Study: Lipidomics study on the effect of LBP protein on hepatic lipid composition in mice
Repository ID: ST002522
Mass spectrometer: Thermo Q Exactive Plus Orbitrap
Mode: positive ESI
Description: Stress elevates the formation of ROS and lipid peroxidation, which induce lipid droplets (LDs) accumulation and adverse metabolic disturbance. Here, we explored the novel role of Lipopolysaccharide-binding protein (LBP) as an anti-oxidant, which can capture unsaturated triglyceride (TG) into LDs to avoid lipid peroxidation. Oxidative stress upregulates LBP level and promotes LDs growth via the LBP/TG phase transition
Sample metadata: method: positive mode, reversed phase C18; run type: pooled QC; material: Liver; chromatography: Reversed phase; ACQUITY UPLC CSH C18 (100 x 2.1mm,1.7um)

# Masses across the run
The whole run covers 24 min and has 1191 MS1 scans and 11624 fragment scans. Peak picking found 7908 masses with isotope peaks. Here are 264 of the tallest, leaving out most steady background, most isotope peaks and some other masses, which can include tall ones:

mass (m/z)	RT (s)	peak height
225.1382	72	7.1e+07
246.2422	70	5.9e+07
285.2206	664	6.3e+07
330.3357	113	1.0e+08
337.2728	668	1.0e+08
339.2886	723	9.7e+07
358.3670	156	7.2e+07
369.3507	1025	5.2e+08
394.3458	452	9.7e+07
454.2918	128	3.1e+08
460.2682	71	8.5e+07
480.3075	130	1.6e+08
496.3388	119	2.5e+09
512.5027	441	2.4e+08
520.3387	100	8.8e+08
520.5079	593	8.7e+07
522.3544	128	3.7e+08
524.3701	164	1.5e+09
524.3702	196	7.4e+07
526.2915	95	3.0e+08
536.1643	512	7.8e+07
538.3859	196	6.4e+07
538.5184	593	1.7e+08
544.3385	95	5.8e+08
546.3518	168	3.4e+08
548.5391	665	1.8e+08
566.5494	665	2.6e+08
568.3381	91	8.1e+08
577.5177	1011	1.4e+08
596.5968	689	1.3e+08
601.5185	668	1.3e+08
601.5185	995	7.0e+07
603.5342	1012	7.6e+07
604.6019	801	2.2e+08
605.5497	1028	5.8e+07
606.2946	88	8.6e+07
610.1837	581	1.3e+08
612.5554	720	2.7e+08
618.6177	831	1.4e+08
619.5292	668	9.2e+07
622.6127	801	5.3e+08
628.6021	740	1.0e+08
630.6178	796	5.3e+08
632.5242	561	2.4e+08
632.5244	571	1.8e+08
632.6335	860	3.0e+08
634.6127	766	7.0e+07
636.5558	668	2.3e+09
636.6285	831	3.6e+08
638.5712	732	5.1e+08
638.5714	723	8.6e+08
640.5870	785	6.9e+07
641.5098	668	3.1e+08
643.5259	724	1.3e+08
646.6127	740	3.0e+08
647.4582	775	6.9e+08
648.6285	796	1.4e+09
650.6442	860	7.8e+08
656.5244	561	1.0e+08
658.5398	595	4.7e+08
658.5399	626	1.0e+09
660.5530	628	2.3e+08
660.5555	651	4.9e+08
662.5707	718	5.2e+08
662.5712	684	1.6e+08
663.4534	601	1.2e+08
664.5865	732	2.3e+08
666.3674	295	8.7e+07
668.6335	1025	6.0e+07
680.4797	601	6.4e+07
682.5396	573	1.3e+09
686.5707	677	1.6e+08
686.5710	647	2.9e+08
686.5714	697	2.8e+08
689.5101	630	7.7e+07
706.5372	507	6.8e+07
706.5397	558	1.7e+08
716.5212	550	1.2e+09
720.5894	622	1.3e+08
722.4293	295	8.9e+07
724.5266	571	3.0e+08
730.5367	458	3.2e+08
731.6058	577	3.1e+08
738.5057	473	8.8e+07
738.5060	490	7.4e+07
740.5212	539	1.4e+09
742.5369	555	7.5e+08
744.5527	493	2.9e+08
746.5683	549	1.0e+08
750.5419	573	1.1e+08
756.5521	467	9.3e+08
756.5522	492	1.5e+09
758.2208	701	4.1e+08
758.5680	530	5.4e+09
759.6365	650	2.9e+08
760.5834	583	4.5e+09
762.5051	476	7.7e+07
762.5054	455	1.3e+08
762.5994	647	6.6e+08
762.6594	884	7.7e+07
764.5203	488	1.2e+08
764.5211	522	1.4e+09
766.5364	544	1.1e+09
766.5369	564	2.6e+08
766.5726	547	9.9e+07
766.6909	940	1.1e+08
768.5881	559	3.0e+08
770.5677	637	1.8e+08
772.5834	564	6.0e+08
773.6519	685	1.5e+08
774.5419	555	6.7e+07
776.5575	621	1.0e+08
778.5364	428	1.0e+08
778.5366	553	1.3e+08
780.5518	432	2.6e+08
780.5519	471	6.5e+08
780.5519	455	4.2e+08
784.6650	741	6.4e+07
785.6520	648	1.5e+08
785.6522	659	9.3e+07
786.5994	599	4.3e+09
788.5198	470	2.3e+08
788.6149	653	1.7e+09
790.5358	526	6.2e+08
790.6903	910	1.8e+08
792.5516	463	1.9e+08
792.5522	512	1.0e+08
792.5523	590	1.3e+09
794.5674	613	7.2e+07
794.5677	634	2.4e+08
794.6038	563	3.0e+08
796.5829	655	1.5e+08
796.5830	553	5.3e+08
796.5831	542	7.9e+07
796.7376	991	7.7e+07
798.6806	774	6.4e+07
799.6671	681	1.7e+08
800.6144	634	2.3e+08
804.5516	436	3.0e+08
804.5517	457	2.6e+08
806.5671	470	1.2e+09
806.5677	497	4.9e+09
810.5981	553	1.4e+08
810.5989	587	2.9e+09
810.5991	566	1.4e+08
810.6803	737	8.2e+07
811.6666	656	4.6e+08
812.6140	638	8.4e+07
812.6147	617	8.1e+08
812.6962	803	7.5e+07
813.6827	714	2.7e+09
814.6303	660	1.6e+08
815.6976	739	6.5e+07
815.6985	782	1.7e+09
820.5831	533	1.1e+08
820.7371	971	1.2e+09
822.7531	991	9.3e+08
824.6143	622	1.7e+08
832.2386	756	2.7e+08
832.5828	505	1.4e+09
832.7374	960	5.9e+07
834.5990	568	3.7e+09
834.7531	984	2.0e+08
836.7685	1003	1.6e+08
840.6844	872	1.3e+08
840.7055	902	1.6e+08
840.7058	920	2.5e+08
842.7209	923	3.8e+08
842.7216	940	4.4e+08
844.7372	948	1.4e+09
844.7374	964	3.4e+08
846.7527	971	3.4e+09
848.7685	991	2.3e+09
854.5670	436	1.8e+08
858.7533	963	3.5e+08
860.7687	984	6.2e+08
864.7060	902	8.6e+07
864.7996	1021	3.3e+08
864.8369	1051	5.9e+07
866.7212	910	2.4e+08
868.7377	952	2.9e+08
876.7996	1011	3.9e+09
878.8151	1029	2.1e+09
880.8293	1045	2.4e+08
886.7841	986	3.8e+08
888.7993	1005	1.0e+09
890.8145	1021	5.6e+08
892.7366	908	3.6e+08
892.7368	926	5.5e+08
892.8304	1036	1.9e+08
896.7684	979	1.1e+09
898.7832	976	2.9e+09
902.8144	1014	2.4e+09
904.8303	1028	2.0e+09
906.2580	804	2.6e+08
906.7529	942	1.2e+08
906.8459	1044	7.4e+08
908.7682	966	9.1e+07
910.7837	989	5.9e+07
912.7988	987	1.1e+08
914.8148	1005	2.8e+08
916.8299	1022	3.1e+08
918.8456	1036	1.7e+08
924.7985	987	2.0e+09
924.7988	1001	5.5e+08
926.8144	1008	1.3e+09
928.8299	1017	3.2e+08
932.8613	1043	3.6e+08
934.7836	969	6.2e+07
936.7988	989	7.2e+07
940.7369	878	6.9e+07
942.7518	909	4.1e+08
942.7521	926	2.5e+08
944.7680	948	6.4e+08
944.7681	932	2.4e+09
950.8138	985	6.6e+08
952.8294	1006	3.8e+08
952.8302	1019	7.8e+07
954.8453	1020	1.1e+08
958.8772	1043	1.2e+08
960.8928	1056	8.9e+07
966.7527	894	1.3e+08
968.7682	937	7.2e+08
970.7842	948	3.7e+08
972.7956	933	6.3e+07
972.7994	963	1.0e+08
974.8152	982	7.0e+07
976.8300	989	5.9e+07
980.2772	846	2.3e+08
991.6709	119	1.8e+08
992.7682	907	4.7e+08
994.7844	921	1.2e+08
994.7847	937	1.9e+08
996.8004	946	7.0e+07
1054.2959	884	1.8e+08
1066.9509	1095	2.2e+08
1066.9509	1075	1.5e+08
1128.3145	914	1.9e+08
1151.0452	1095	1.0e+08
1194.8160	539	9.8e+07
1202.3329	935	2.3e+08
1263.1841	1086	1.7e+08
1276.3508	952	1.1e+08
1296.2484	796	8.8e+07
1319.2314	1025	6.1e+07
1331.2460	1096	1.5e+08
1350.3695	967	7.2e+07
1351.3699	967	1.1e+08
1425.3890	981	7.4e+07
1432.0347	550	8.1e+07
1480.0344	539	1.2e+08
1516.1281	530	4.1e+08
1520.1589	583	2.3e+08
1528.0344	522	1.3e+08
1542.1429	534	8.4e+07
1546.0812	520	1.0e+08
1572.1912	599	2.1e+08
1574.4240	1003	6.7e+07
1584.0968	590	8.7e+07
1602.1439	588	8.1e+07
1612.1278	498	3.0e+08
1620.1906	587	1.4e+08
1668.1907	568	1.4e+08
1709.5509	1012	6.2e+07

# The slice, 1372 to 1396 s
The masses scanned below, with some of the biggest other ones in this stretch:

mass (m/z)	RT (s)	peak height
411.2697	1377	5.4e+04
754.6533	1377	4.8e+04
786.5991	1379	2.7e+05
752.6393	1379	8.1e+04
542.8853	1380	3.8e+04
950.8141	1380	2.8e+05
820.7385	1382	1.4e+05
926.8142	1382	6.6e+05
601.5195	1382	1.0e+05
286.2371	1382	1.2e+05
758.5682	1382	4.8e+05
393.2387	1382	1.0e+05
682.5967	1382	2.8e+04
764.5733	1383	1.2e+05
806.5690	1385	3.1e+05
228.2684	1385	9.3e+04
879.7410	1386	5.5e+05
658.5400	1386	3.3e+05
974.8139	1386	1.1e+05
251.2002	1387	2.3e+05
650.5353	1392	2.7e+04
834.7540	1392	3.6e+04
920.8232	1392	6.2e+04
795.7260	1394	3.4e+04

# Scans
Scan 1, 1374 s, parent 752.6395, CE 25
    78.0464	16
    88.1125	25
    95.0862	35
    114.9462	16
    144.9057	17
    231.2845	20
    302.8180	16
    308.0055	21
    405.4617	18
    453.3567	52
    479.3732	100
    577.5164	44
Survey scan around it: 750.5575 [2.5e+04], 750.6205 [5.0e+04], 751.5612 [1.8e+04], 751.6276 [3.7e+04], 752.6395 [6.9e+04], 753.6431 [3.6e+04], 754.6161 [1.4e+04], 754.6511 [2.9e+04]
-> Ion formula C45H86NO7+; adduct and structure open. (p = 0.98). Likely class: Glycerolipids.
Annotated peaks: 78.0464 = C6H6+•; 95.0862 = C7H11+; 453.3567 = C27H49O5+; 479.3732 = C29H51O5+

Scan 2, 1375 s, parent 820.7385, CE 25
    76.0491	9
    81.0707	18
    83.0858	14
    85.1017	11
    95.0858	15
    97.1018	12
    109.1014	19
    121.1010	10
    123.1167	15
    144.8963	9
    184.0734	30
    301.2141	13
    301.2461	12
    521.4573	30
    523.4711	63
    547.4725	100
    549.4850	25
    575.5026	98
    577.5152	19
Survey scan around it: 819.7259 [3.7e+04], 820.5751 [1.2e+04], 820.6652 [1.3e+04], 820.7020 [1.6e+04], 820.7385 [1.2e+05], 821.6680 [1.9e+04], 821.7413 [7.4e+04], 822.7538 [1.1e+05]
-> triacylglycerol; TG 48:2; C51H94O6; [M+NH4]+. Sum composition; the individual chains are not resolved.
Annotated peaks: 81.0707 = C6H9+; 83.0858 = C6H11+; 85.1017 = C6H13+; 95.0858 = C7H11+; 97.1018 = C7H13+; 109.1014 = C8H13+; 121.1010 = C9H13+; 123.1167 = C9H15+; 521.4573 = C33H61O4+; 523.4711 = C33H63O4+; 547.4725 = C35H63O4+; 575.5026 = C37H67O4+

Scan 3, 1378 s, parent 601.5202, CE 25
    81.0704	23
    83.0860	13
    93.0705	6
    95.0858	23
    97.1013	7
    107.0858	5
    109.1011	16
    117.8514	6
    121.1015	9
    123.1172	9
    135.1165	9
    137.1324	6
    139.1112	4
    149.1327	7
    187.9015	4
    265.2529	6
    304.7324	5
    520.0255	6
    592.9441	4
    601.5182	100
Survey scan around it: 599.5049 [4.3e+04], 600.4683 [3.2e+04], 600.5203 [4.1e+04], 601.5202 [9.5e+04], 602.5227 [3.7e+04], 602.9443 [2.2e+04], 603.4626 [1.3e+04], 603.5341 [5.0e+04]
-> Likely formula C39H70O5 ([M+H-H2O]+, ion C39H69O4+). (p = 0.90). Likely class: Glycerolipids.
Annotated peaks: 81.0704 = C6H9+; 83.0860 = C6H11+; 93.0705 = C7H9+; 95.0858 = C7H11+; 97.1013 = C7H13+; 107.0858 = C8H11+; 109.1011 = C8H13+; 121.1015 = C9H13+; 123.1172 = C9H15+; 135.1165 = C10H15+; 137.1324 = C10H17+; 139.1112 = C9H15O+; 149.1327 = C11H17+; 265.2529 = C18H33O+; 601.5182 = precursor

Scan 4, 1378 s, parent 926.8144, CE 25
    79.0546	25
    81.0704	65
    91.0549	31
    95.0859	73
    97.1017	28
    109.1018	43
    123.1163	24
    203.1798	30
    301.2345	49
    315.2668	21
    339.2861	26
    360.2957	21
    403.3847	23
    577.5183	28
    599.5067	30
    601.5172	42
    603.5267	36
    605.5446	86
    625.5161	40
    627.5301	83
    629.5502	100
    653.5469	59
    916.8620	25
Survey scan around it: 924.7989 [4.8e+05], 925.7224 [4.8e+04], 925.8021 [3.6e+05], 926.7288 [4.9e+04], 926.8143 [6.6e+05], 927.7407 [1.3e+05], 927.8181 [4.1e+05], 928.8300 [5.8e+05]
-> triacylglycerol; TG 56:5; C59H104O6; [M+NH4]+.
Annotated peaks: 79.0546 = C6H7+; 81.0704 = C6H9+; 91.0549 = C7H7+; 95.0859 = C7H11+; 97.1017 = C7H13+; 109.1018 = C8H13+; 123.1163 = C9H15+; 203.1798 = C15H23+; 577.5183 = C37H69O4+; 599.5067 = C39H67O4+; 629.5502 = C41H73O4+

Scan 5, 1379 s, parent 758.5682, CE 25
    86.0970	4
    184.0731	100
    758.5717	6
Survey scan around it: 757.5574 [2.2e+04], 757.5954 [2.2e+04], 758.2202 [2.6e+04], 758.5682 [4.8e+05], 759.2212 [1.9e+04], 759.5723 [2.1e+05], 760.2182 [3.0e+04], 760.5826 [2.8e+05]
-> [M+H]+ of PC 34:2, C42H80NO8P. (p = 0.99).
Annotated peaks: 184.0731 = C5H15NO4P+; 758.5717 = precursor

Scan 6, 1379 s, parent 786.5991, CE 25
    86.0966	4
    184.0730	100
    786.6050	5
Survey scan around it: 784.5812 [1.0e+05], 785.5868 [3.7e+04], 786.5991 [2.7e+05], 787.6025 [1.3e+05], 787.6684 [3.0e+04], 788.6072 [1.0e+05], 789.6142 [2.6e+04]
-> Lipid: PC 36:2 (C44H84NO8P, [M+H]+).
Annotated peaks: 184.0730 = C5H15NO4P+; 786.6050 = precursor

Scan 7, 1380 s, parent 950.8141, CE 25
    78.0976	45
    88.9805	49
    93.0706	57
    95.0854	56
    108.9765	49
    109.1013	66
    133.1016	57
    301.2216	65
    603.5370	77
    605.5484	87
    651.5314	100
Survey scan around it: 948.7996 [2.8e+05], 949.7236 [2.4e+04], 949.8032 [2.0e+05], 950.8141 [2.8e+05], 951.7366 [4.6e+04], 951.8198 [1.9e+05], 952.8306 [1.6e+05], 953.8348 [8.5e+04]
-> [M+NH4]+ of TG 58:7, C61H104O6 (rule-based lipid annotation).
Annotated peaks: 93.0706 = C7H9+; 95.0854 = C7H11+; 109.1013 = C8H13+; 133.1016 = C10H13+; 603.5370 = C39H71O4+

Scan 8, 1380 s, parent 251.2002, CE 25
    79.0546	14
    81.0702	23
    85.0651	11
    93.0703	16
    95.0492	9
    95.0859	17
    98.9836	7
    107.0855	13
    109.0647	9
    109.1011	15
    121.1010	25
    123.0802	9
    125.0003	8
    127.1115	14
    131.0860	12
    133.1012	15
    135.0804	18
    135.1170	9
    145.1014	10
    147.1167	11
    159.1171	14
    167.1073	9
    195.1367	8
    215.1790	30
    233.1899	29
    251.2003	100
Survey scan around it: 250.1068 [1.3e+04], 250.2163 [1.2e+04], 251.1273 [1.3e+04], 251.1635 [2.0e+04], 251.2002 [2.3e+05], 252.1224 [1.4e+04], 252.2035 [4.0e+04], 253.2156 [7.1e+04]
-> Ion formula C16H27O2+; adduct and structure open. (p = 1.00).
Annotated peaks: 79.0546 = C6H7+; 81.0702 = C6H9+; 85.0651 = C5H9O+; 93.0703 = C7H9+; 95.0492 = C6H7O+; 95.0859 = C7H11+; 107.0855 = C8H11+; 109.0647 = C7H9O+; 109.1011 = C8H13+; 121.1010 = C9H13+; 123.0802 = C8H11O+; 127.1115 = C8H15O+; 131.0860 = C10H11+; 133.1012 = C10H13+; 135.0804 = C9H11O+; 135.1170 = C10H15+; 147.1167 = C11H15+; 167.1073 = C10H15O2+ loss of C6H12; 215.1790 = C16H23+ loss of 2 H2O; 233.1899 = C16H25O+ loss of H2O; 251.2003 = precursor

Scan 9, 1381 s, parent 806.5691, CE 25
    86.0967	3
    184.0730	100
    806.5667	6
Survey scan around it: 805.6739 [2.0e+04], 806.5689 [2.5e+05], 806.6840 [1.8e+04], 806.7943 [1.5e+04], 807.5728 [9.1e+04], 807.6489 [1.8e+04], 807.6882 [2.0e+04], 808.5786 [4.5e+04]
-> [M+H]+ of PC 38:6, C46H80NO8P. (p = 0.96).
Annotated peaks: 184.0730 = C5H15NO4P+; 806.5667 = precursor

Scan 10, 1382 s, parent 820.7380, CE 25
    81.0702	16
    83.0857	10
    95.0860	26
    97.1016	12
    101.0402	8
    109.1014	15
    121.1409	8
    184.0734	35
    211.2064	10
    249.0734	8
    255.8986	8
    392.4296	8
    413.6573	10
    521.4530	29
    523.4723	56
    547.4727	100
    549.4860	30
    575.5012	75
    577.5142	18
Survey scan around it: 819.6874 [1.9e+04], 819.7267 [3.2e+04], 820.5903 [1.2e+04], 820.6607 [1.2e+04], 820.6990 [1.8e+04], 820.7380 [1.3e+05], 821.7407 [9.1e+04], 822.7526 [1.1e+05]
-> Lipid: TG 48:2 (C51H94O6, [M+NH4]+).
Annotated peaks: 81.0702 = C6H9+; 83.0857 = C6H11+; 95.0860 = C7H11+; 97.1016 = C7H13+; 109.1014 = C8H13+; 211.2064 = C14H27O+; 523.4723 = C33H63O4+; 547.4727 = C35H63O4+

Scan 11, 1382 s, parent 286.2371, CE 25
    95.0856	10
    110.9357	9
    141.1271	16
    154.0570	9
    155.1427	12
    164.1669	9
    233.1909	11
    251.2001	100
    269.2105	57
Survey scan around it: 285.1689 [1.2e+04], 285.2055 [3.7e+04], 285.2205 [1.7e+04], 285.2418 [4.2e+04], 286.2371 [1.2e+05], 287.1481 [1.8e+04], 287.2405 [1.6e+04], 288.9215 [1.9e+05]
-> Likely formula C16H28O3 ([M+NH4]+, ion C16H32NO3+). (p = 0.83).
Annotated peaks: 95.0856 = C7H11+; 141.1271 = C9H17O+; 155.1427 = C10H19O+; 233.1909 = C16H25O+ loss of 2 H2O + NH3; 251.2001 = C16H27O2+ loss of H2O + NH3; 269.2105 = C16H29O3+ loss of NH3

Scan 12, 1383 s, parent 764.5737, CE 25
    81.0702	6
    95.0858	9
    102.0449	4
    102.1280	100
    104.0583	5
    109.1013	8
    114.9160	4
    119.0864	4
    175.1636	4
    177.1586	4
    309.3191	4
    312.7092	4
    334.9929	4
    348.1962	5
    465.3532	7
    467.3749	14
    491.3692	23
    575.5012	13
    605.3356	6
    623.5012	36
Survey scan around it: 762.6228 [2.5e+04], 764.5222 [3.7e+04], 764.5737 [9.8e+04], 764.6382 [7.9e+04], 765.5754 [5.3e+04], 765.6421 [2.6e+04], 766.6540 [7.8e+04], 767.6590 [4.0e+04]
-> By mass alone: 109.1013 C8H13+, 102.1280 C6H16N+, 95.0858 C7H11+, 81.0702 C6H9+. No formula scored well. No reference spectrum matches. The spectrum may be mixed.

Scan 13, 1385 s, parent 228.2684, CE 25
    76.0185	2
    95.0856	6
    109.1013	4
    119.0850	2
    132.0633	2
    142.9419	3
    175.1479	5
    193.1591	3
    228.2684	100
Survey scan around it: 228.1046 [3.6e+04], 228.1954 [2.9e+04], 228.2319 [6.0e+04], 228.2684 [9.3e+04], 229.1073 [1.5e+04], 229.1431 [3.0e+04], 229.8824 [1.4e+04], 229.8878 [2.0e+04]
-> Ion formula probably C15H34N+. This scan alone may not settle the call. The spectrum may be mixed.

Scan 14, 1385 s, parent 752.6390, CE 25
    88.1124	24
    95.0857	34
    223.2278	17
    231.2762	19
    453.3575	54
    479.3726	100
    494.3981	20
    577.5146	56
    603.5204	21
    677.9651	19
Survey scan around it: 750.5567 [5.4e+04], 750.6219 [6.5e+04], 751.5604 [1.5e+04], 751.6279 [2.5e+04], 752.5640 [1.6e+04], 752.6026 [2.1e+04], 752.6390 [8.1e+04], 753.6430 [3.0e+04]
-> Ion formula C45H86NO7+; adduct and structure open. (p = 0.98). Likely class: Glycerolipids.
Annotated peaks: 95.0857 = C7H11+; 453.3575 = C27H49O5+; 479.3726 = C29H51O5+; 494.3981 = C30H54O5+•; 603.5204 = C35H71O7+

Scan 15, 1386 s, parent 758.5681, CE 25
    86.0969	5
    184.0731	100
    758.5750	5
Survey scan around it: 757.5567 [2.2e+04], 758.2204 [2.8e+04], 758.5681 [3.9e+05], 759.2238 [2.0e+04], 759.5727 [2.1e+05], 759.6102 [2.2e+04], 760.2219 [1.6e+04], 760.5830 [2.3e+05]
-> Level 3: PC 34:2 | C42H80NO8P | [M+H]+. Sum composition; the individual chains are not resolved.
Annotated peaks: 86.0969 = C5H12N+; 184.0731 = C5H15NO4P+; 758.5750 = precursor

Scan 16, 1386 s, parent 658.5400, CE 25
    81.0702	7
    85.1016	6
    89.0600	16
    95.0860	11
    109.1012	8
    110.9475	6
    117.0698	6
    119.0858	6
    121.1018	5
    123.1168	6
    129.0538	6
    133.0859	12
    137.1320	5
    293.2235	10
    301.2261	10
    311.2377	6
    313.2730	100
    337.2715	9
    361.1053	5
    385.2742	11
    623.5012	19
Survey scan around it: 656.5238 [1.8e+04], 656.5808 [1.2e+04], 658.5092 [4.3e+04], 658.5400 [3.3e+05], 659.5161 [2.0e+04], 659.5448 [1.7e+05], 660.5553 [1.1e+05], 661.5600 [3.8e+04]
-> DG 16:0_22:6, C41H68O5, [M+NH4]+; diacylglycerol by its class-specific fragments. Chain lengths come from the fragments; sn-positions and double-bond positions are open.
Annotated peaks: 81.0702 = C6H9+; 85.1016 = C6H13+; 95.0860 = C7H11+; 109.1012 = C8H13+; 117.0698 = C9H9+; 119.0858 = C9H11+; 121.1018 = C9H13+; 123.1168 = C9H15+; 137.1320 = C10H17+; 311.2377 = C22H31O+; 313.2730 = C19H37O3+; 385.2742 = C25H37O3+

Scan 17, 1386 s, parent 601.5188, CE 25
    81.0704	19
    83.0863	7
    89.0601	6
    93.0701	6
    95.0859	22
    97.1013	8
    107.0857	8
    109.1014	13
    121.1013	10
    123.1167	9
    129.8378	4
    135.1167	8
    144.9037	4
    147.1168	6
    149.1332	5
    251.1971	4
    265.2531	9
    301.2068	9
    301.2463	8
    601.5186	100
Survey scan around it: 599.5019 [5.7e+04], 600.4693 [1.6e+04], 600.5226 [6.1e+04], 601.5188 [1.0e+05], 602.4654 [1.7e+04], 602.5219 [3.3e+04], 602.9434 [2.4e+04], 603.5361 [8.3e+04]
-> Likely formula C39H70O5 ([M+H-H2O]+, ion C39H69O4+). (p = 0.89). Likely class: Glycerolipids.
Annotated peaks: 81.0704 = C6H9+; 83.0863 = C6H11+; 93.0701 = C7H9+; 95.0859 = C7H11+; 97.1013 = C7H13+; 107.0857 = C8H11+; 109.1014 = C8H13+; 121.1013 = C9H13+; 123.1167 = C9H15+; 135.1167 = C10H15+; 147.1168 = C11H15+; 149.1332 = C11H17+; 265.2531 = C18H33O+; 601.5186 = precursor

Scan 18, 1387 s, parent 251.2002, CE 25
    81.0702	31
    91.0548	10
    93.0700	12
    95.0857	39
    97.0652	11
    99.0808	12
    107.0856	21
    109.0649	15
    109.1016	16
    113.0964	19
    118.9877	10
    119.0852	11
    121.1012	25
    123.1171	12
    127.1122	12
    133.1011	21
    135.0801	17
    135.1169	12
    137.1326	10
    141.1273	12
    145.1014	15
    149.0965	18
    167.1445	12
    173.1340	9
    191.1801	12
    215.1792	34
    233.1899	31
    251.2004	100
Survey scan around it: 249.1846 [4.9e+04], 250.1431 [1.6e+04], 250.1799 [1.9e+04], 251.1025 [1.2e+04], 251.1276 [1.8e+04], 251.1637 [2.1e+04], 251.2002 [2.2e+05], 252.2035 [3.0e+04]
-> Ion formula C16H27O2+; adduct and structure open. (p = 1.00).
Annotated peaks: 81.0702 = C6H9+; 91.0548 = C7H7+; 93.0700 = C7H9+; 95.0857 = C7H11+; 97.0652 = C6H9O+; 99.0808 = C6H11O+; 107.0856 = C8H11+; 109.0649 = C7H9O+; 109.1016 = C8H13+; 113.0964 = C7H13O+; 119.0852 = C9H11+; 121.1012 = C9H13+; 123.1171 = C9H15+; 127.1122 = C8H15O+; 133.1011 = C10H13+; 135.0801 = C9H11O+; 135.1169 = C10H15+; 137.1326 = C10H17+; 141.1273 = C9H17O+; 149.0965 = C10H13O+; 191.1801 = C14H23+ loss of C2H4O2; 215.1792 = C16H23+ loss of 2 H2O; 233.1899 = C16H25O+ loss of H2O; 251.2004 = precursor

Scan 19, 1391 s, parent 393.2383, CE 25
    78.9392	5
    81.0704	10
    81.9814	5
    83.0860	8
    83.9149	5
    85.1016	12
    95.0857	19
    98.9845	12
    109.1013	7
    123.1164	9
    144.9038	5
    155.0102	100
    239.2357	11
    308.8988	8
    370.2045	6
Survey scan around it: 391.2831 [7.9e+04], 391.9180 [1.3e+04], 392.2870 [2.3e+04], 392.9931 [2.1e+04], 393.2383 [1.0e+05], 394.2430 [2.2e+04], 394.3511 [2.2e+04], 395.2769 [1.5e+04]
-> Ion formula probably C19H38O6P+. (p = 0.86).
Ranked candidates for C19H37O6P [M+H]+: CPA(16:0/0:0), CCCCCCCCCCCCCCCC(=O)OCC1COP(=O)(O)O1: 0.44; other: 0.56
Annotated peaks: 81.0704 = C6H9+; 83.0860 = C6H11+; 85.1016 = C6H13+; 95.0857 = C7H11+; 98.9845 = H4O4P+; 109.1013 = C8H13+; 123.1164 = C9H15+; 155.0102 = C3H8O5P+

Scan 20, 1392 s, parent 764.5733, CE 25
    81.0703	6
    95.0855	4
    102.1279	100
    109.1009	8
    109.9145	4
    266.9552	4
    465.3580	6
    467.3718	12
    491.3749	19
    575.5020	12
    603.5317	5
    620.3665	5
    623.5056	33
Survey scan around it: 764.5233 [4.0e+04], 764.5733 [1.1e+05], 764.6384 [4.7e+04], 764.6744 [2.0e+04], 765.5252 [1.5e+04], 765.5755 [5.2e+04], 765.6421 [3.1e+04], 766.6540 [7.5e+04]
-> By mass alone: 109.1009 C8H13+, 102.1279 C6H16N+, 81.0703 C6H9+. No formula scored well. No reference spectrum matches.

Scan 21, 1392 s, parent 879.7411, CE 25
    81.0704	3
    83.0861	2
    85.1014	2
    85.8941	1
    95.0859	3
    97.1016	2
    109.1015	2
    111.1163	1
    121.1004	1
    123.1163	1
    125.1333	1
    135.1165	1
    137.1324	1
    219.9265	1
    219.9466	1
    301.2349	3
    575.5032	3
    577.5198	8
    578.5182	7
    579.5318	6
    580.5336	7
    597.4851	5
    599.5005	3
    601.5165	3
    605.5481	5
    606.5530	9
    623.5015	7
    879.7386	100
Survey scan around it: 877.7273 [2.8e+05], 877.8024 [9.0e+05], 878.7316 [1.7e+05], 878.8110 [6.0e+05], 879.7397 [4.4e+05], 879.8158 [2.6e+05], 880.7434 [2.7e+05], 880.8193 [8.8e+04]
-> Ion formula C55H100NaO6+; adduct and structure open. (p = 0.95). Likely class: Glycerolipids. This scan alone may not settle the call.
Annotated peaks: 81.0704 = C6H9+; 83.0861 = C6H11+; 85.1014 = C6H13+; 95.0859 = C7H11+; 97.1016 = C7H13+; 109.1015 = C8H13+; 111.1163 = C8H15+; 123.1163 = C9H15+; 125.1333 = C9H17+; 135.1165 = C10H15+; 137.1324 = C10H17+; 579.5318 = C35H72NaO4+; 597.4851 = C37H66NaO4+; 599.5005 = C37H68NaO4+; 601.5165 = C37H70NaO4+; 605.5481 = C37H74NaO4+; 623.5015 = C39H68NaO4+; 879.7386 = precursor

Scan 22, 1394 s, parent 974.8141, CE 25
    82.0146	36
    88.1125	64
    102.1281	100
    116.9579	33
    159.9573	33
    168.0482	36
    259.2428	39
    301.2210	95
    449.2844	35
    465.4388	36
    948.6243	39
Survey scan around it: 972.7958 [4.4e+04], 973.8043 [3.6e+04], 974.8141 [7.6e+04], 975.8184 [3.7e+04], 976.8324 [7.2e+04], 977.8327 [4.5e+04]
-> Ion formula probably C63H108NO6+. This scan alone may not settle the call. (p = 0.72).
Annotated peaks: 259.2428 = C19H31+; 449.2844 = C33H37O+

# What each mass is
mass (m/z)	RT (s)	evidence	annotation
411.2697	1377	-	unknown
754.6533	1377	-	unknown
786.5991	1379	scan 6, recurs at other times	PC 36:2, C44H84NO8P [M+H]+ (perhaps background, or a peak's tail)
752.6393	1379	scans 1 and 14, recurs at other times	C45H86NO7+ (perhaps background, or a peak's tail)
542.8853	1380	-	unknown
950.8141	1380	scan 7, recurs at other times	TG 58:7, C61H104O6 [M+NH4]+ (perhaps background, or a peak's tail)
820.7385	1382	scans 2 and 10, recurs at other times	TG 48:2, C51H94O6 [M+NH4]+ (perhaps background, or a peak's tail)
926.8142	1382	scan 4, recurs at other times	TG 56:5, C59H104O6 [M+NH4]+ (perhaps background, or a peak's tail)
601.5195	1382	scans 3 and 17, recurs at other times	probably C39H70O5 [M+H-H2O]+ (perhaps background, or a peak's tail)
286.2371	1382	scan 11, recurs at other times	probably C16H28O3 [M+NH4]+ (perhaps background, or a peak's tail)
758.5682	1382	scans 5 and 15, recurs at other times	PC 34:2, C42H80NO8P [M+H]+ (perhaps background, or a peak's tail)
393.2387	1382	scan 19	tentatively C19H38O6P+
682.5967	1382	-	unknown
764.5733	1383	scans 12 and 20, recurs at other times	unknown (perhaps background, or a peak's tail)
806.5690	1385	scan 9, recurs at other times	PC 38:6, C46H80NO8P [M+H]+ (perhaps background, or a peak's tail)
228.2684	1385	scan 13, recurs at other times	tentatively C15H34N+ (the spectrum may be mixed) (perhaps background, or a peak's tail)
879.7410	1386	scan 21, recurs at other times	probably C55H100NaO6+ (perhaps background, or a peak's tail)
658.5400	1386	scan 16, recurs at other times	DG 16:0_22:6, C41H68O5 [M+NH4]+ (perhaps background, or a peak's tail)
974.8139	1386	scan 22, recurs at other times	tentatively C63H108NO6+ (perhaps background, or a peak's tail)
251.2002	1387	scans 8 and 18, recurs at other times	C16H27O2+ (perhaps background, or a peak's tail)
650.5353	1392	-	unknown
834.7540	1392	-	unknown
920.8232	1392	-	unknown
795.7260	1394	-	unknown